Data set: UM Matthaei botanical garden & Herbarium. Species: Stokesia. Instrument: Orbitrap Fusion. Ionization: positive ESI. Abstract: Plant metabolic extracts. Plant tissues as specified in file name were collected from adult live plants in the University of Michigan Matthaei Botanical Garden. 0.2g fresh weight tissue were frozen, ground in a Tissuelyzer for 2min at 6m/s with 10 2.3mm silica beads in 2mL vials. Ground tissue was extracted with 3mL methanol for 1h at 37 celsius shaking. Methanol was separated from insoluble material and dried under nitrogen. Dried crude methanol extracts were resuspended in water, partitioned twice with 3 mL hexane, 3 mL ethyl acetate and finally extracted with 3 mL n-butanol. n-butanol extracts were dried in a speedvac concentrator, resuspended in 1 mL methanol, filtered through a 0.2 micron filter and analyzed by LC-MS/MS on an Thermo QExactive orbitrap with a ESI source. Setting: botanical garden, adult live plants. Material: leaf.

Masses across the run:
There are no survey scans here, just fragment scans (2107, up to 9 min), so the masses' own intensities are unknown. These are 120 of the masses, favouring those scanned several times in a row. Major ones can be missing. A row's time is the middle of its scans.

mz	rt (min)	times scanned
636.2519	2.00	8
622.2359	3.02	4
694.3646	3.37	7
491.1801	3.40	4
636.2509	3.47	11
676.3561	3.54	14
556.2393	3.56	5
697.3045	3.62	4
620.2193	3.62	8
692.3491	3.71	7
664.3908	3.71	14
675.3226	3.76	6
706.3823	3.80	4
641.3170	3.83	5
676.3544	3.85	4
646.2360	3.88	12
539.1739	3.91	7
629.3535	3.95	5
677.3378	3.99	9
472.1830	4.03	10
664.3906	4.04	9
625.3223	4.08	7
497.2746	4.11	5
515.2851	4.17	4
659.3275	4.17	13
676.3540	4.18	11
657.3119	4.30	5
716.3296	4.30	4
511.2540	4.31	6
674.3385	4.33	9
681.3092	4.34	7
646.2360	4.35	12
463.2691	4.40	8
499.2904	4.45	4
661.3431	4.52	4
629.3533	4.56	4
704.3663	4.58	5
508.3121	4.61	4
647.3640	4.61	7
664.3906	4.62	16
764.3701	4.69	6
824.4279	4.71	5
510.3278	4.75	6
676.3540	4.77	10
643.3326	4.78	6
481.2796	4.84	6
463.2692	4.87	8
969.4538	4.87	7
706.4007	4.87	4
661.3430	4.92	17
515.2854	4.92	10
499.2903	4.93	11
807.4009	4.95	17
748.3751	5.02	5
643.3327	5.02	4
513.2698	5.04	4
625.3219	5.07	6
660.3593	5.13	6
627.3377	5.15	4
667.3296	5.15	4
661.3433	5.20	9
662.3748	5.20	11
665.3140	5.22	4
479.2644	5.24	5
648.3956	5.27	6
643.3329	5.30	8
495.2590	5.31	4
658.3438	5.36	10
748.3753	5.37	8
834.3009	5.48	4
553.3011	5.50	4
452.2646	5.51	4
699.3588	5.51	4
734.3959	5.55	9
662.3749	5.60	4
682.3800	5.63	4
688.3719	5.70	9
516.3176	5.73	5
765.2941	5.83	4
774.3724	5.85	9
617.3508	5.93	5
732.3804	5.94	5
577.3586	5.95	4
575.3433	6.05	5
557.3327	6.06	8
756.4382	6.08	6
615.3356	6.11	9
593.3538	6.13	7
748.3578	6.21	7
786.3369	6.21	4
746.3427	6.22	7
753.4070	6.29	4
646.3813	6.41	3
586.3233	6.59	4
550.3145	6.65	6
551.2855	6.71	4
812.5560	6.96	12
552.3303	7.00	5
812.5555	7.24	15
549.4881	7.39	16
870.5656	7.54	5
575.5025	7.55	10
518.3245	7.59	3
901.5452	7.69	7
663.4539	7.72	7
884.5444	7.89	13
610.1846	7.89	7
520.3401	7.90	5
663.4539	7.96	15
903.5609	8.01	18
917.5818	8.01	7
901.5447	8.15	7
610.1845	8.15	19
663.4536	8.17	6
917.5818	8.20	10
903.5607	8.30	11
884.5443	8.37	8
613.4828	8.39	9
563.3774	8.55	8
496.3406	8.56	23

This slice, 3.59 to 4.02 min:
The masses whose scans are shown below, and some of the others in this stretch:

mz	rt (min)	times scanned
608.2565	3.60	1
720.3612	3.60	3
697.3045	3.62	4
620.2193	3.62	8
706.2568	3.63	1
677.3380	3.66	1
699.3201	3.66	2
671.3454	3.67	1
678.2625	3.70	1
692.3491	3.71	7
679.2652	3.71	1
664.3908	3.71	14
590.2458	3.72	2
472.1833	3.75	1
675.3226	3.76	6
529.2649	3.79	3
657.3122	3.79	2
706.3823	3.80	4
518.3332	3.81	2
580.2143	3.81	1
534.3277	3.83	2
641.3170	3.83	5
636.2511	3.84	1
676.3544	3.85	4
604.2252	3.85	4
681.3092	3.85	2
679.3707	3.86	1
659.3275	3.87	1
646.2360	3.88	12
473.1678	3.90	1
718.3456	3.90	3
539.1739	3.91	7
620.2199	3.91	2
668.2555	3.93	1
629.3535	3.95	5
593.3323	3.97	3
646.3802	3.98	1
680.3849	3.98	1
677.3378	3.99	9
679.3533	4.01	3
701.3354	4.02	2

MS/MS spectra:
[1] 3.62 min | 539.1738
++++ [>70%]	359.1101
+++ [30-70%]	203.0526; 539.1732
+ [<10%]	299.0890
Composition C23H32NaO13+; not identified further. Confidence 0.96.
Fragment ions:
- 539.1732 C23H32NaO13+ (precursor)
- 359.1101 C17H20NaO7+
- 299.0890 C15H16NaO5+
- 203.0526 C6H12NaO6+

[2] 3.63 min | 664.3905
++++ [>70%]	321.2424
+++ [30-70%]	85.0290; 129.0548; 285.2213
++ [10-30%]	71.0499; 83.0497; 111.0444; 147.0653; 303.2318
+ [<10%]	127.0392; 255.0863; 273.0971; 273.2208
Ion C32H58NO13+, likely [M+NH4]+ of C32H54O13; structure open. Confidence 0.99.
Fragment ions:
- 321.2424 C20H33O3+
- 303.2318 C20H31O2+
- 285.2213 C20H29O+
- 273.2208 C19H29O+
- 273.0971 C12H17O7+
- 255.0863 C12H15O6+
- 147.0653 C6H11O4+
- 129.0548 C6H9O3+
- 127.0392 C6H7O3+
- 111.0444 C6H7O2+
- 85.0290 C4H5O2+
- 83.0497 C5H7O+
- 71.0499 C4H7O+

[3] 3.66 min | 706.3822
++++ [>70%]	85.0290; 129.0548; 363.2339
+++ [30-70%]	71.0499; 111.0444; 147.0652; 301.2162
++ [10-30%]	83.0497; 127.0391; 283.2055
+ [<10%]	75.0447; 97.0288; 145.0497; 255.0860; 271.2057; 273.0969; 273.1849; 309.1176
By mass alone: 129.0548 C6H9O3+, 127.0391 C6H7O3+, 111.0444 C6H7O2+, 85.0290 C4H5O2+, 83.0497 C5H7O+, 75.0447 C3H7O2+, 71.0499 C4H7O+. Ranked ion formulas (unconfirmed): C30H60NO17+ 0.13; C37H56NO12+ 0.13.

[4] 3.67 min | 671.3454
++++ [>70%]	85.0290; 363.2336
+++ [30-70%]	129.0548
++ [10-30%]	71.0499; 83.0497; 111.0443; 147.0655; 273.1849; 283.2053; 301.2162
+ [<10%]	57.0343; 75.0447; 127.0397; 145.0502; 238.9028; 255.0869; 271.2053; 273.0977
By mass alone: 129.0548 C6H9O3+, 127.0397 C6H7O3+, 111.0443 C6H7O2+, 85.0290 C4H5O2+, 83.0497 C5H7O+, 75.0447 C3H7O2+, 71.0499 C4H7O+, 57.0343 C3H5O+. Ranked ion formulas (unconfirmed): C41H48N2NaO5+ 0.21; C37H51O11+ 0.12; C30H55O16+ 0.09.

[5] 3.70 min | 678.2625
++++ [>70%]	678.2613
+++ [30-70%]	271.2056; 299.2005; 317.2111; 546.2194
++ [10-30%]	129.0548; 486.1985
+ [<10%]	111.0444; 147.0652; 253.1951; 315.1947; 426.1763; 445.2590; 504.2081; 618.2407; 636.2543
Neutral losses: C2H4O2 to 618.2407, C5H8O4 to 546.2194. Ranked ion formulas (unconfirmed): C29H44NO17+ 0.64. If C29H44NO17+: peaks explained: 618.2407 C27H40NO15+, 546.2194 C24H36NO13+, 504.2081 C22H34NO12+, 486.1985 C22H32NO11+, 445.2590 C26H37O6+, 426.1763 C20H28NO9+, 317.2111 C20H29O3+, 315.1947 C20H27O3+, 299.2005 C20H27O2+, 271.2056 C19H27O+, 253.1951 C19H25+, 147.0652 C6H11O4+, 129.0548 C6H9O3+, 111.0444 C6H7O2+.

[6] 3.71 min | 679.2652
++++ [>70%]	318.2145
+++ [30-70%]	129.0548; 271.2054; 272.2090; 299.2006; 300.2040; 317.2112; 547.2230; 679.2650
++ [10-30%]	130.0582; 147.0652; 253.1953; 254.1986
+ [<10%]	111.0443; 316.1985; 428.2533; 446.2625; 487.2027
Neutral losses: C5H8O4 to 547.2230. By mass alone: 129.0548 C6H9O3+, 111.0443 C6H7O2+. Ranked ion formulas (unconfirmed): C39H39N2O9+ 0.09.

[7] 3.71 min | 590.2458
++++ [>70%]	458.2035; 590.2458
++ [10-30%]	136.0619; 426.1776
Best ion formula, uncertain: C26H40NO14+. This scan alone may not settle the call. Confidence 0.62.
Fragment ions:
- 590.2458 C26H40NO14+ (precursor)
- 458.2035 C21H32NO10+
- 426.1776 C20H28NO9+

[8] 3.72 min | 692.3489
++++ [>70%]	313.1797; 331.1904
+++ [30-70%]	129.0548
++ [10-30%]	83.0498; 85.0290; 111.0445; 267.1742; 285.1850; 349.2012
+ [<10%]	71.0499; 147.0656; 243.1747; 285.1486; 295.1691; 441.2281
Ion C32H54NO15+, likely [M+NH4]+ of C32H50O15; structure open. Confidence 0.96. Likely class: Prenol lipids.
Fragment ions:
- 349.2012 C20H29O5+
- 331.1904 C20H27O4+
- 313.1797 C20H25O3+
- 295.1691 C20H23O2+
- 285.1850 C19H25O2+
- 285.1486 C18H21O3+
- 267.1742 C19H23O+
- 243.1747 C17H23O+
- 147.0656 C6H11O4+
- 129.0548 C6H9O3+
- 111.0445 C6H7O2+
- 85.0290 C4H5O2+
- 83.0498 C5H7O+
- 71.0499 C4H7O+

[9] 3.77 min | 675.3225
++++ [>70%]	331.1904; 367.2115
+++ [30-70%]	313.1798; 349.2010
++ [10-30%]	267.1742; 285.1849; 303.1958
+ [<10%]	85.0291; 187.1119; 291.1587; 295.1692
Elutes with scan 8, and together they fit one molecule, C32H50O15, as [M+NH4]+ there and [M+H]+ here. That would make the ion C32H51O15+.
Fragment ions:
- 367.2115 C20H31O6+
- 349.2010 C20H29O5+
- 331.1904 C20H27O4+
- 313.1798 C20H25O3+
- 303.1958 C19H27O3+
- 295.1692 C20H23O2+
- 291.1587 C17H23O4+
- 285.1849 C19H25O2+
- 267.1742 C19H23O+
- 187.1119 C13H15O+
- 85.0291 C4H5O2+

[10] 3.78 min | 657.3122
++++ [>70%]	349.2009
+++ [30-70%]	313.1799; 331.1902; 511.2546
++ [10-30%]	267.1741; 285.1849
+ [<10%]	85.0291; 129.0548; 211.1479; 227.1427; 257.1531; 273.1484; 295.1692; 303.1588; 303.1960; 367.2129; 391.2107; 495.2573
Comes out with scan 8, and the two masses fit one molecule, C32H50O15, as [M+NH4]+ there and [M+H-H2O]+ here. That would make the ion C32H49O14+.
Fragment ions:
- 511.2546 C26H39O10+
- 495.2573 C26H39O9+
- 391.2107 C22H31O6+
- 367.2129 C20H31O6+
- 349.2009 C20H29O5+
- 331.1902 C20H27O4+
- 313.1799 C20H25O3+
- 303.1960 C19H27O3+
- 303.1588 C18H23O4+
- 295.1692 C20H23O2+
- 285.1849 C19H25O2+
- 273.1484 C17H21O3+
- 267.1741 C19H23O+
- 257.1531 C17H21O2+
- 227.1427 C16H19O+
- 211.1479 C16H19+
- 129.0548 C6H9O3+
- 85.0291 C4H5O2+

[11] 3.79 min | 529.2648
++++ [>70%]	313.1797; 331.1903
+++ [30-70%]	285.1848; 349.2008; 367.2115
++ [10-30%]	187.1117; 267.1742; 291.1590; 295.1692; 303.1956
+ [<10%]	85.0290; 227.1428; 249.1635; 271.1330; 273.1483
Ion C26H41O11+, likely [M+H]+ of C26H40O11; structure open. Confidence 0.86.
Fragment ions:
- 367.2115 C20H31O6+
- 349.2008 C20H29O5+
- 331.1903 C20H27O4+
- 303.1956 C19H27O3+
- 291.1590 C17H23O4+
- 285.1848 C19H25O2+
- 273.1483 C17H21O3+
- 271.1330 C17H19O3+
- 267.1742 C19H23O+
- 249.1635 C19H21+
- 227.1428 C16H19O+
- 187.1117 C13H15O+
- 85.0290 C4H5O2+

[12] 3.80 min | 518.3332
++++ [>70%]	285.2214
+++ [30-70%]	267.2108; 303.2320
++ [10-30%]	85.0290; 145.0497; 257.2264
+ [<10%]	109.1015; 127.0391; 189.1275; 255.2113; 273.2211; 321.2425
Ion C26H48NO9+, likely [M+NH4]+ of C26H44O9; structure open. Some main peaks are unassigned, so the spectrum may be mixed.

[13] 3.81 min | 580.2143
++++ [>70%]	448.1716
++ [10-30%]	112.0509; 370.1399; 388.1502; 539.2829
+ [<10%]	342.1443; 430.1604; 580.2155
Neutral losses: C5H8O4 to 448.1716. Ranked ion formulas (unconfirmed): C26H34N3O12+ 0.15.

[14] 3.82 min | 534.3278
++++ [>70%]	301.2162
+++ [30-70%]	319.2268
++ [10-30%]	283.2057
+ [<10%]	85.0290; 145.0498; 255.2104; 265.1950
Ion C26H48NO10+, likely [M+NH4]+ of C26H44O10; structure open. Some main peaks are unassigned, so the spectrum may be mixed.

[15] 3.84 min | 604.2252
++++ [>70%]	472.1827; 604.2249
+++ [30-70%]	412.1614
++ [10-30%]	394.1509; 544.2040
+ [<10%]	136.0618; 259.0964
Neutral losses: C2H4O2 to 544.2040, C5H8O4 to 472.1827. Ranked ion formulas (unconfirmed): C26H38NO15+ 0.59. If C26H38NO15+: assigned product ions: 544.2040 C24H34NO13+, 472.1827 C21H30NO11+, 412.1614 C19H26NO9+, 394.1509 C19H24NO8+, 259.0964 C15H15O4+.

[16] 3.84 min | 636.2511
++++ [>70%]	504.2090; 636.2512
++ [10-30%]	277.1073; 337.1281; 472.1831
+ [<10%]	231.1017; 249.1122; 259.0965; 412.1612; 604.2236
Best ion formula, uncertain: C27H42NO16+. This scan alone may not settle the call. Confidence 0.70.
Fragment ions:
- 636.2512 C27H42NO16+ (precursor)
- 604.2236 C26H38NO15+ (CH4O lost)
- 504.2090 C22H34NO12+
- 472.1831 C21H30NO11+
- 412.1612 C19H26NO9+
- 337.1281 C17H21O7+
- 277.1073 C15H17O5+
- 259.0965 C15H15O4+
- 249.1122 C14H17O4+
- 231.1017 C14H15O3+

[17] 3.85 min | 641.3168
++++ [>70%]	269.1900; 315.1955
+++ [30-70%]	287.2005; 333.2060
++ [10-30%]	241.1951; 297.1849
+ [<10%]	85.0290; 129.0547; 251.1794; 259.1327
Composition C32H49O13+; not identified further. Confidence 1.00. Likely class: Prenol lipids.
Fragment ions:
- 333.2060 C20H29O4+
- 315.1955 C20H27O3+
- 297.1849 C20H25O2+
- 287.2005 C19H27O2+
- 269.1900 C19H25O+
- 259.1327 C16H19O3+
- 251.1794 C19H23+
- 241.1951 C18H25+
- 129.0547 C6H9O3+
- 85.0290 C4H5O2+

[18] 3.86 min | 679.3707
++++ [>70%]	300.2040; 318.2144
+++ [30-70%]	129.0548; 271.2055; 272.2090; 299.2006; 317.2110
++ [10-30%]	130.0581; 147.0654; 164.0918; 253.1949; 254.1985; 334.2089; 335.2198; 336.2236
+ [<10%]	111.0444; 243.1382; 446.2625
Best ion formula, uncertain: C32H56NO14+. The selected precursor is its M+1 isotope peak.

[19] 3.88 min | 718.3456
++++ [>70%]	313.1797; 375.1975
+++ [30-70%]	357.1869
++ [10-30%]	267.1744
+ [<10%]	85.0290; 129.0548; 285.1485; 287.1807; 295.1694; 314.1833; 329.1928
By mass alone: 129.0548 C6H9O3+, 85.0290 C4H5O2+.

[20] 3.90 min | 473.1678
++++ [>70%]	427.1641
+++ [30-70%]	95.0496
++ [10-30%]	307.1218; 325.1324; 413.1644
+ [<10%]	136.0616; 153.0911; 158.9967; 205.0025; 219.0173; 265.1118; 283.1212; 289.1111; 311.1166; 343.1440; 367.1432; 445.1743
Neutral losses: CH2O2 to 427.1641. By mass alone: 95.0496 C6H7O+. Ranked ion formulas (unconfirmed): C18H33O12S+ 0.10.

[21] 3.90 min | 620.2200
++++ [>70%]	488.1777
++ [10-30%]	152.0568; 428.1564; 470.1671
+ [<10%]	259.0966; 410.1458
Best ion formula, uncertain: C27H34N5O12+. Confidence 0.55.
Fragment ions:
- 488.1777 C22H26N5O8+
- 259.0966 C15H15O4+
- 152.0568 C5H6N5O+

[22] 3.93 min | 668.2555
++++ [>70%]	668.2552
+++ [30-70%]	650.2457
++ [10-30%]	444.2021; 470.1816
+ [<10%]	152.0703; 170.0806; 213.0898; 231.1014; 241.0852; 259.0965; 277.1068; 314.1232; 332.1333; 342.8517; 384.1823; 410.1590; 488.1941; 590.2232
Ion C31H42NO15+; neutral C31H41NO15, RDBE 12; structure open.
Fragment ions:
- 668.2552 C31H42NO15+ (precursor)
- 650.2457 C31H40NO14+ (H2O lost)
- 590.2232 C29H36NO12+ (C2H6O3 lost)
- 488.1941 C25H30NO9+
- 470.1816 C25H28NO8+
- 444.2021 C24H30NO7+
- 410.1590 C23H24NO6+
- 384.1823 C22H26NO5+
- 332.1333 C14H22NO8+
- 314.1232 C14H20NO7+
- 277.1068 C15H17O5+
- 259.0965 C15H15O4+
- 241.0852 C15H13O3+
- 231.1014 C14H15O3+
- 170.0806 C8H12NO3+
- 152.0703 C8H10NO2+

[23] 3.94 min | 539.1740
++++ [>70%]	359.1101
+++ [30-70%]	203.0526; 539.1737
Composition C23H32NaO13+; not identified further. Confidence 0.96.
Fragment ions:
- 539.1737 C23H32NaO13+ (precursor)
- 359.1101 C17H20NaO7+
- 203.0526 C6H12NaO6+

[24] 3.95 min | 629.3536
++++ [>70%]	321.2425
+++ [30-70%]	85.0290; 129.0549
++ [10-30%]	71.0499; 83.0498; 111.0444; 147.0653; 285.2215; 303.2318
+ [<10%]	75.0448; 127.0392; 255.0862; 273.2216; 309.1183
Composition C32H53O12+; not identified further. Confidence 1.00.
Fragment ions:
- 321.2425 C20H33O3+
- 309.1183 C12H21O9+
- 303.2318 C20H31O2+
- 285.2215 C20H29O+
- 273.2216 C19H29O+
- 255.0862 C12H15O6+
- 147.0653 C6H11O4+
- 129.0549 C6H9O3+
- 127.0392 C6H7O3+
- 111.0444 C6H7O2+
- 85.0290 C4H5O2+
- 83.0498 C5H7O+
- 75.0448 C3H7O2+
- 71.0499 C4H7O+

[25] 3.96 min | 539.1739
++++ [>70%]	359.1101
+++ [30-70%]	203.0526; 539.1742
Composition C23H32NaO13+; not identified further. Confidence 0.96.
Fragment ions:
- 539.1742 C23H32NaO13+ (precursor)
- 359.1101 C17H20NaO7+
- 203.0526 C6H12NaO6+

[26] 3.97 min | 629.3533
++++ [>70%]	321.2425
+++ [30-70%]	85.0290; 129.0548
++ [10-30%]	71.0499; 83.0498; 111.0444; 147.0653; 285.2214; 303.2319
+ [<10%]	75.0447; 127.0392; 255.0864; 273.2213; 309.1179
Composition C32H53O12+; not identified further. Confidence 1.00. Likely class: Prenol lipids.
Fragment ions:
- 321.2425 C20H33O3+
- 309.1179 C12H21O9+
- 303.2319 C20H31O2+
- 285.2214 C20H29O+
- 273.2213 C19H29O+
- 255.0864 C12H15O6+
- 147.0653 C6H11O4+
- 129.0548 C6H9O3+
- 127.0392 C6H7O3+
- 111.0444 C6H7O2+
- 85.0290 C4H5O2+
- 83.0498 C5H7O+
- 75.0447 C3H7O2+
- 71.0499 C4H7O+

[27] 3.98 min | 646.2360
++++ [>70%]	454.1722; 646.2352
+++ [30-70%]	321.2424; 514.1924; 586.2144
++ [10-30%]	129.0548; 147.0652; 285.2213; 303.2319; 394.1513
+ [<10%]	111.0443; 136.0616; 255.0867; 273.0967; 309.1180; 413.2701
Best ion formula, uncertain: C28H40NO16+. This scan alone may not settle the call. Confidence 0.90.
Fragment ions:
- 646.2352 C28H40NO16+ (precursor)
- 586.2144 C26H36NO14+ (C2H4O2 lost)
- 514.1924 C23H32NO12+
- 454.1722 C21H28NO10+
- 394.1513 C19H24NO8+
- 321.2424 C20H33O3+
- 309.1180 C12H21O9+
- 303.2319 C20H31O2+
- 285.2213 C20H29O+
- 273.0967 C12H17O7+
- 255.0867 C12H15O6+
- 147.0652 C6H11O4+
- 129.0548 C6H9O3+
- 111.0443 C6H7O2+

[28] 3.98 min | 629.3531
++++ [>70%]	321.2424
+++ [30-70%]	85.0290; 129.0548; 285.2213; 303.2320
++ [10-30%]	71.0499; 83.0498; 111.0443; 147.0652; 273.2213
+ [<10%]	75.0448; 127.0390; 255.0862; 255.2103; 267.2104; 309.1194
Composition C32H53O12+; not identified further. Confidence 1.00.
Fragment ions:
- 321.2424 C20H33O3+
- 309.1194 C12H21O9+
- 303.2320 C20H31O2+
- 285.2213 C20H29O+
- 273.2213 C19H29O+
- 267.2104 C20H27+
- 255.2103 C19H27+
- 255.0862 C12H15O6+
- 147.0652 C6H11O4+
- 129.0548 C6H9O3+
- 127.0390 C6H7O3+
- 111.0443 C6H7O2+
- 85.0290 C4H5O2+
- 83.0498 C5H7O+
- 75.0448 C3H7O2+
- 71.0499 C4H7O+

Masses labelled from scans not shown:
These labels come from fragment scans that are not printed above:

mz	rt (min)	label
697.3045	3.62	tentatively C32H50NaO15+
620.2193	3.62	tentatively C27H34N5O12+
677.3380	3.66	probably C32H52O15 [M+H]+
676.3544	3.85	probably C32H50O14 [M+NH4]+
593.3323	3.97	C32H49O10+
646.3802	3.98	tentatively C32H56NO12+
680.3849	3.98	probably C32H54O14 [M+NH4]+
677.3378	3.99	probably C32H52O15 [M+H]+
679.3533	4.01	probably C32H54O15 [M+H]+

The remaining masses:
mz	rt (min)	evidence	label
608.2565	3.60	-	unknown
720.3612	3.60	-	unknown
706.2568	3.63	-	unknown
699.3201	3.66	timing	probably [M+Na]+ of the molecule that gives 677.3380 (C32H52O15)
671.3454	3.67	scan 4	unknown
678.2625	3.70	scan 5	unknown
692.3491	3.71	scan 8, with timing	probably [M+NH4]+ of the molecule that gives 675.3226 (C32H50O15)
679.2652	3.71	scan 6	unknown
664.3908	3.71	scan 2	probably C32H54O13 [M+NH4]+
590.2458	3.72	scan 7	tentatively C26H40NO14+
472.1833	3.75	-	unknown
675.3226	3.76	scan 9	probably C32H50O15 [M+H]+
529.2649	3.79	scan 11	probably C26H40O11 [M+H]+
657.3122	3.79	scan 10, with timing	probably [M+H-H2O]+ of the molecule that gives 675.3226 (C32H50O15)
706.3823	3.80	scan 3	unknown
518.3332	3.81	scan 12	probably C26H44O9 [M+NH4]+ (the spectrum may be mixed)
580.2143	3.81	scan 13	unknown
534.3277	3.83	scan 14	probably C26H44O10 [M+NH4]+ (the spectrum may be mixed)
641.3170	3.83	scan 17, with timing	probably [M+H-H2O]+ of the molecule that gives 676.3544 (C32H50O14)
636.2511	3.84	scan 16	tentatively C27H42NO16+
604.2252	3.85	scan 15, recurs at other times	unknown (perhaps background, or a peak's tail)
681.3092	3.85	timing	probably [M+Na]+ of the molecule that gives 676.3544 (C32H50O14)
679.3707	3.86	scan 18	perhaps an isotope peak of C32H56NO14+
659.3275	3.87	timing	probably [M+H]+ of the molecule that gives 676.3544 (C32H50O14)
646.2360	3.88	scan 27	tentatively C28H40NO16+
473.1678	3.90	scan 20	unknown
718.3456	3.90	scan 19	unknown
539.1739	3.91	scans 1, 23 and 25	C23H32NaO13+
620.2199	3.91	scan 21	tentatively C27H34N5O12+
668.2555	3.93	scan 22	C31H42NO15+
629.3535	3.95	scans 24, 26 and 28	C32H53O12+
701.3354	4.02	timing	probably [M+Na]+ of the molecule that gives 679.3533 (C32H54O15)

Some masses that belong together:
- At 3.66 min, 2 masses probably come from one molecule, C32H52O15: 677.3380 [M+H]+ and 699.3201 [M+Na]+.
- At 3.76 min, 3 masses probably come from one molecule, C32H50O15: 675.3226 [M+H]+, 692.3491 [M+NH4]+ and 657.3122 [M+H-H2O]+.
- At 3.85 min, 4 masses probably come from one molecule, C32H50O14: 676.3544 [M+NH4]+, 659.3275 [M+H]+, 681.3092 [M+Na]+ and 641.3170 [M+H-H2O]+.
- At 4.01 min, 2 masses probably come from one molecule, C32H54O15: 679.3533 [M+H]+ and 701.3354 [M+Na]+.